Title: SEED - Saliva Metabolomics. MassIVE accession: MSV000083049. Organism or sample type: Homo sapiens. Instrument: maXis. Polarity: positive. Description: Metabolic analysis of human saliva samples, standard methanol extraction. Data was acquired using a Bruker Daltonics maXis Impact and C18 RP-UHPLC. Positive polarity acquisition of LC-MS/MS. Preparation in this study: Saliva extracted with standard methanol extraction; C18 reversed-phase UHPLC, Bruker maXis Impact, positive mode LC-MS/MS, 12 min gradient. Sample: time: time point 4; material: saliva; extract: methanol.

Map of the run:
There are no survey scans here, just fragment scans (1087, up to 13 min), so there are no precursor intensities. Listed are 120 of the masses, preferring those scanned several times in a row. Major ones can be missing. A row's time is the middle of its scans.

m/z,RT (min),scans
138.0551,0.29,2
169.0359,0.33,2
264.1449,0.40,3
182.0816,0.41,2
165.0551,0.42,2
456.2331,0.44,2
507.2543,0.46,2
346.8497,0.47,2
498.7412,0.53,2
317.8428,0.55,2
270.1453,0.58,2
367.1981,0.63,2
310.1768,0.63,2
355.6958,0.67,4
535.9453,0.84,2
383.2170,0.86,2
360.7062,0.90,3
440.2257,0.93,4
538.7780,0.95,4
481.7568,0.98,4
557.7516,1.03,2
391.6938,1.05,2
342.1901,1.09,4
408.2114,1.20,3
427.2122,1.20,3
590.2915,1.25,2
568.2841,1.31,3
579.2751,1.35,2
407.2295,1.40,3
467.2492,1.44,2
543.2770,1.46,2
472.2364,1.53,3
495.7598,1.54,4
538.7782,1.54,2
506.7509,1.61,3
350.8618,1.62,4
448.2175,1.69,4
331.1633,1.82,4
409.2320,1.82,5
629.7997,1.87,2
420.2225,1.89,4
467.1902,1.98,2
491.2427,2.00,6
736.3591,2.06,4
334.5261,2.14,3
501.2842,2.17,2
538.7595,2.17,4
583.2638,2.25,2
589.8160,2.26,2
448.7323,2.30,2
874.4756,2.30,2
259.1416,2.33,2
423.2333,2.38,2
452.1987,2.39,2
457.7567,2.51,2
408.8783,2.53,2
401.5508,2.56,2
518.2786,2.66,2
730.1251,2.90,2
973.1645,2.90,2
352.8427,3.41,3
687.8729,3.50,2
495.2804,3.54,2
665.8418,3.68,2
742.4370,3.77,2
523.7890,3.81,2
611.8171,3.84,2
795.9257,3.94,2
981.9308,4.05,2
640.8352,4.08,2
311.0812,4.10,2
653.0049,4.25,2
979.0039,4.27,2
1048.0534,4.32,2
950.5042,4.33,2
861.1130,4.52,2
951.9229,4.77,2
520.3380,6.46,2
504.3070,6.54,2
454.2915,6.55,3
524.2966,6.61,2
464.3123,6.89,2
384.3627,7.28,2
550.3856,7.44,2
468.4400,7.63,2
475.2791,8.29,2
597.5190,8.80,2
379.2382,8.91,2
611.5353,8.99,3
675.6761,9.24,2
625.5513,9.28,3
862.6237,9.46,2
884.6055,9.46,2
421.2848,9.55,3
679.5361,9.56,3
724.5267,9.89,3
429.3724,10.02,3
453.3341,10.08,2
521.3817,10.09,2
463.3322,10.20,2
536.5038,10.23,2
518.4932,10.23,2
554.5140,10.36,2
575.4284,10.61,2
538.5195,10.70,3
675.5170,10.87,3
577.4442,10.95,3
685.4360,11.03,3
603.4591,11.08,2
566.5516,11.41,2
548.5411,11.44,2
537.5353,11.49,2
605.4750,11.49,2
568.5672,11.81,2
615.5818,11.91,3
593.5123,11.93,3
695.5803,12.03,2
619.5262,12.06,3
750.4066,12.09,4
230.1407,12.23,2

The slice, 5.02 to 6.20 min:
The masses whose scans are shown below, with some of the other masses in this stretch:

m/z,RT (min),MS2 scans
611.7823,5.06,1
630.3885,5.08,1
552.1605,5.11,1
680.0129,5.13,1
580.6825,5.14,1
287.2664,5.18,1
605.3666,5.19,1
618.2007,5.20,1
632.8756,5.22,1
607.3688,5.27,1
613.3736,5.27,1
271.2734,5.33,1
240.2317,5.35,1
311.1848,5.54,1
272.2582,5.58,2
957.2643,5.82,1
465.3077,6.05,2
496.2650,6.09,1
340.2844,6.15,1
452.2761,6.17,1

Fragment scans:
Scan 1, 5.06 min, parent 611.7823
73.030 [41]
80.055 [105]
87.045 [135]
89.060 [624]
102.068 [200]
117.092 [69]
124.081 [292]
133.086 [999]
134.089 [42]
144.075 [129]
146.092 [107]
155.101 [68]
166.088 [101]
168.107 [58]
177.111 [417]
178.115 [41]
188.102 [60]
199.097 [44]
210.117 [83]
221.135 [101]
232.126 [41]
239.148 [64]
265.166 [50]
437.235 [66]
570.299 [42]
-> Low-mass fragments fit 166.088 C9H12NO2+, 146.092 C5H12N3O2+, 89.060 C4H9O2+, 87.045 C4H7O2+.

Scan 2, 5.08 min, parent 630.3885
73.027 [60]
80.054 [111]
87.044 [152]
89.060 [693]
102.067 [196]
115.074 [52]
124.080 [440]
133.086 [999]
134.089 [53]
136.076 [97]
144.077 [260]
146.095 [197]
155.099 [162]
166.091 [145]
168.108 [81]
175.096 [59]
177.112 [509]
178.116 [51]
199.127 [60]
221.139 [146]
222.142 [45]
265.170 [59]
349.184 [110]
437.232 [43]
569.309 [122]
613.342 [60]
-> Low-mass fragments fit 89.060 C4H9O2+, 87.044 C4H7O2+, 73.027 C3H5O2+.

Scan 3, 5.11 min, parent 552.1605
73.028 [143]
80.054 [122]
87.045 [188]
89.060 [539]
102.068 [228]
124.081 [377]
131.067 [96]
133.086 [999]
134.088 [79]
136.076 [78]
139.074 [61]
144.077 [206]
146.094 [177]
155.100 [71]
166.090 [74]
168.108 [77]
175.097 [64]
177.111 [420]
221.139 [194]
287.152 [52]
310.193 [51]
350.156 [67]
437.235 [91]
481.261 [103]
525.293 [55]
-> Low-mass fragments fit 89.060 C4H9O2+, 87.045 C4H7O2+, 73.028 C3H5O2+.

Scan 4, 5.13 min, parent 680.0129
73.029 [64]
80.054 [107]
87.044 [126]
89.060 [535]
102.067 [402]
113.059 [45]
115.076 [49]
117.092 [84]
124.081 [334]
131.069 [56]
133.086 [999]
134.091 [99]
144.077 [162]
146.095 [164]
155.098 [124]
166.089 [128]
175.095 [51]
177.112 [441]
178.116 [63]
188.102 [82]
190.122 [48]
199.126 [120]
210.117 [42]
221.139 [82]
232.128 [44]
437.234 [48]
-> Low-mass fragments fit 117.092 C6H13O2+, 89.060 C4H9O2+, 87.044 C4H7O2+, 73.029 C3H5O2+.

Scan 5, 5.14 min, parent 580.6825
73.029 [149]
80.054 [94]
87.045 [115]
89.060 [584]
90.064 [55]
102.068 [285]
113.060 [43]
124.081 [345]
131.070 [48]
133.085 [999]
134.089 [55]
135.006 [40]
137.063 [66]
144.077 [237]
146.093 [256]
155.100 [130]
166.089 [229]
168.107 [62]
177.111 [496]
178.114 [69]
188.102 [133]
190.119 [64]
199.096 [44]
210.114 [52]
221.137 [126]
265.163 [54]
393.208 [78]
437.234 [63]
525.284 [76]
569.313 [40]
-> Low-mass fragments fit 89.060 C4H9O2+, 87.045 C4H7O2+, 73.029 C3H5O2+.

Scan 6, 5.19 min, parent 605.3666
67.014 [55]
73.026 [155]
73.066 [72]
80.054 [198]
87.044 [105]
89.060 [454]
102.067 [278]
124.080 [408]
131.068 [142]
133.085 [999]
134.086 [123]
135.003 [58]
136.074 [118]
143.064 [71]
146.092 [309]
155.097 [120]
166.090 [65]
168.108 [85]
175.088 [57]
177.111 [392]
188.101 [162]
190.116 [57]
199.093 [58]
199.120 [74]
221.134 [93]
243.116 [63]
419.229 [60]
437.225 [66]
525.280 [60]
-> Tentative composition C27H57O14+.
Candidates for C27H56O14 [M+H]+, with the chance of each: COCCOCCOCCOCCOCCOCCOCCOCCOCCOCCOCCOCCOCCO (0.39); not listed (0.61)
Peak formulas, by exact mass: m/z 87.044 C4H7O2+; m/z 89.060 C4H9O2+; m/z 133.085 C6H13O3+; m/z 177.111 C8H17O4+; m/z 221.134 C17H17+; m/z 243.116 C19H15+

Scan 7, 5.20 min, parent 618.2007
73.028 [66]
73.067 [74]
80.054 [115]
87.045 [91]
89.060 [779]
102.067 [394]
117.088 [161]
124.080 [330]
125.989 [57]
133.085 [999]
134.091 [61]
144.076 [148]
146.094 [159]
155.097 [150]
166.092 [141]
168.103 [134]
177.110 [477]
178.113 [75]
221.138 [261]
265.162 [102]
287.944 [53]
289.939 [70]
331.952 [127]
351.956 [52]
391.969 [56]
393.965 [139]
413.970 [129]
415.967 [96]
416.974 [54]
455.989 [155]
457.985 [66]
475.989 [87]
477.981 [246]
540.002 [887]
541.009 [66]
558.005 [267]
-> Low-mass fragments fit 144.076 C5H10N3O2+, 89.060 C4H9O2+, 87.045 C4H7O2+, 73.028 C3H5O2+.

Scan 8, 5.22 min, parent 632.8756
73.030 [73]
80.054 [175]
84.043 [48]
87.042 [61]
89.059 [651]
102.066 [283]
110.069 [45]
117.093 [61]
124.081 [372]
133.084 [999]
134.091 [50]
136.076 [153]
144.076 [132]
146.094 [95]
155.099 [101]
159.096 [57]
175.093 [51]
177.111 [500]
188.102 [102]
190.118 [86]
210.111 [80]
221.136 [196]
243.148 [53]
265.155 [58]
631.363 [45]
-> Low-mass fragments fit 89.059 C4H9O2+, 73.030 C3H5O2+.

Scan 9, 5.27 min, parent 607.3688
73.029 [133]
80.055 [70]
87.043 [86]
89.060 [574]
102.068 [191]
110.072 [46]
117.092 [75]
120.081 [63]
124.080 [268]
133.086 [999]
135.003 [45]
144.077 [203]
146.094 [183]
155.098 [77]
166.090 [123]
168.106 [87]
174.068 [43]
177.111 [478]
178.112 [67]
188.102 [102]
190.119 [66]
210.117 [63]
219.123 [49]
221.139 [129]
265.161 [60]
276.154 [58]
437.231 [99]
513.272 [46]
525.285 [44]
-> Low-mass fragments fit 120.081 C8H10N+, 117.092 C6H13O2+, 89.060 C4H9O2+, 87.043 C4H7O2+, 73.029 C3H5O2+.

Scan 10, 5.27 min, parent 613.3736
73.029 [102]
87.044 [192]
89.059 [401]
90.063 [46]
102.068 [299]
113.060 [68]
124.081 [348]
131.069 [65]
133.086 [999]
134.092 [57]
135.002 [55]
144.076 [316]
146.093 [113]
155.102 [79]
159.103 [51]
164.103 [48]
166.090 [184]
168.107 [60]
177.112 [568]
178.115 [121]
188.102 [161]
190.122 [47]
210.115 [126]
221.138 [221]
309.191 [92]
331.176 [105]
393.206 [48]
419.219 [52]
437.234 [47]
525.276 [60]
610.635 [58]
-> Low-mass fragments fit 159.103 C8H15O3+, 89.059 C4H9O2+, 87.044 C4H7O2+, 73.029 C3H5O2+.

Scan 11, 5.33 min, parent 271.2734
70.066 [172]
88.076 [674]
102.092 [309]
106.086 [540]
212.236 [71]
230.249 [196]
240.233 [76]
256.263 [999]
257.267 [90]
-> The ion is C16H35N2O+. This scan alone may not settle the call.

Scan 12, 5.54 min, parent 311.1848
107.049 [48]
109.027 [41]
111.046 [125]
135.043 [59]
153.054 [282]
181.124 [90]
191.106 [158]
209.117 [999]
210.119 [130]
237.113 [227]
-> Likely formula C17H26O5 ([M+H]+, ion C17H27O5+).
Peak formulas, by exact mass: m/z 107.049 C7H7O+; m/z 109.027 C6H5O2+; m/z 135.043 C8H7O2+; m/z 153.054 C8H9O3+; m/z 181.124 C11H17O2+; m/z 191.106 C12H15O2+; m/z 209.117 C12H17O3+; m/z 237.113 C13H17O4+

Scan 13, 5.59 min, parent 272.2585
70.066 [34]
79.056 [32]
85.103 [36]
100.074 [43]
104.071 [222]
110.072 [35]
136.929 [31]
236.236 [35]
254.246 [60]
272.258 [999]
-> Likely formula C16H33NO2 ([M+H]+, ion C16H34NO2+).
Candidates for C16H33NO2 [M+H]+, with the chance of each: 2-(Dodecyldimethylammonio)acetate, CCCCCCCCCCCC[N+](C)(C)CC(=O)[O-] (0.45); 4-dodecyl-4-oxidomorpholin-4-ium, CCCCCCCCCCCC[N+]1([O-])CCOCC1 (0.06); not listed (0.49)
Peak formulas, by exact mass: m/z 70.066 C4H8N+; m/z 79.056 C6H7+; m/z 85.103 C6H13+; m/z 104.071 C4H10NO2+; m/z 236.236 C16H30N+; m/z 254.246 C16H32NO+; m/z 272.258 precursor

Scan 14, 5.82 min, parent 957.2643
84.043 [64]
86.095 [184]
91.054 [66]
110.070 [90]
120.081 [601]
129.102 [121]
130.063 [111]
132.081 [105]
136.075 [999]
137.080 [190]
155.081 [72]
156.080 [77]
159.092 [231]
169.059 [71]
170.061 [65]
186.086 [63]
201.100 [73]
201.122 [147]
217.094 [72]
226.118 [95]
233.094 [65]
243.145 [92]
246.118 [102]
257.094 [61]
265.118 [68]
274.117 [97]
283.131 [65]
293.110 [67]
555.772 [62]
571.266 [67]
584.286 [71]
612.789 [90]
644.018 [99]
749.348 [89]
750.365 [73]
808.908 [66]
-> Low-mass fragments fit 132.081 C9H10N+, 120.081 C8H10N+.

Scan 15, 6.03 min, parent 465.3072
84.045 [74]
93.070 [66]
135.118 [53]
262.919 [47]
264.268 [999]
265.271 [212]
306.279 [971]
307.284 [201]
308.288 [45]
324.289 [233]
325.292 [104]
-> Probably PE-Cer 20:1;O2, C22H45N2O6P, as [M+H]+.
Peak formulas, by exact mass: m/z 84.045 C4H6NO+; m/z 93.070 C7H9+; m/z 135.118 C10H15+; m/z 264.268 C18H34N+; m/z 306.279 C20H36NO+; m/z 324.289 C20H38NO2+

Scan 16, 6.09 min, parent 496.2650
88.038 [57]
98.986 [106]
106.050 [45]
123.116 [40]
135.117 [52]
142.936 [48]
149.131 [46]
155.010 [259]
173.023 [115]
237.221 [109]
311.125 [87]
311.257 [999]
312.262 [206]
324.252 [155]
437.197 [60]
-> A weak lead: LPS 16:1, C22H42NO9P, [M+H]+.
Peak formulas, by exact mass: m/z 106.050 C3H8NO3+; m/z 123.116 C9H15+; m/z 135.117 C10H15+; m/z 155.010 C3H8O5P+; m/z 237.221 C16H29O+; m/z 311.125 C12H24O7P+; m/z 311.257 C19H35O3+; m/z 324.252 C19H34NO3+; m/z 437.197 C19H34O9P+

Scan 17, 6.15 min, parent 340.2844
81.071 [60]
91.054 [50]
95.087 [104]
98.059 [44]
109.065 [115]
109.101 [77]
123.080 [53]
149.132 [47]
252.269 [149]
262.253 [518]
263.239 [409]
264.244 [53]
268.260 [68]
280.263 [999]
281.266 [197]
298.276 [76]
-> The ion is C20H38NO3+.
Candidates for C20H37NO3 [M+H]+, with the chance of each: N-[(E,2S)-1-hydroxy-3-oxooctadec-4-en-2-yl]acetamide, CCCCCCCCCCCCCC=CC(=O)C(CO)NC(C)=O (0.39); N-(4-oxo-6-tridecyloxan-3-yl)acetamide, CCCCCCCCCCCCCC1CC(=O)C(NC(C)=O)CO1 (0.05); CCCCCCCCCCCCCC=CC(=O)C(N)COC(C)=O (in silico) (0.03); not listed (0.53)
Peak formulas, by exact mass: m/z 81.071 C6H9+; m/z 91.054 C7H7+; m/z 95.087 C7H11+; m/z 98.059 C5H8NO+; m/z 109.065 C7H9O+; m/z 109.101 C8H13+; m/z 123.080 C8H11O+; m/z 149.132 C11H17+; m/z 252.269 C17H34N+; m/z 262.253 C18H32N+; m/z 263.239 C18H31O+; m/z 280.263 C18H34NO+; m/z 298.276 C18H36NO2+

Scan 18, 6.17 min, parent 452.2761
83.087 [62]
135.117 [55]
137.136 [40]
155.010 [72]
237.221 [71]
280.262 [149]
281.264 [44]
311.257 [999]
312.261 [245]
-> lysophosphatidylethanolamine; LPE 16:1; C21H42NO7P; [M+H]+. The chain is known only by its carbons and double bonds.
Peak formulas, by exact mass: m/z 135.117 C10H15+; m/z 155.010 C3H8O5P+; m/z 237.221 C16H29O+; m/z 280.262 C18H34NO+; m/z 311.257 C19H35O3+

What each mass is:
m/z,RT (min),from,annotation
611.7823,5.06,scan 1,no label
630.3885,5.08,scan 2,no label
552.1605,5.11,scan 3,no label
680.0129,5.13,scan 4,no label
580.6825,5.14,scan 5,no label
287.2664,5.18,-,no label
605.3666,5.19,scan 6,tentatively C27H57O14+
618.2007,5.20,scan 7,no label
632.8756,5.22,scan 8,no label
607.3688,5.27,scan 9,no label
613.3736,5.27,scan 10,no label
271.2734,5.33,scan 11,probably C16H35N2O+
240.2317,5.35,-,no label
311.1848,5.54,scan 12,probably C17H26O5 [M+H]+
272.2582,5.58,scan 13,probably C16H33NO2 [M+H]+
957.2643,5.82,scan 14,no label
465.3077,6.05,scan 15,"likely PE-Cer 20:1;O2, C22H45N2O6P [M+H]+"
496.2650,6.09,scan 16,"tentatively LPS 16:1, C22H42NO9P [M+H]+"
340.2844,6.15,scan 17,C20H38NO3+
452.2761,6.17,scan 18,"LPE 16:1, C21H42NO7P [M+H]+"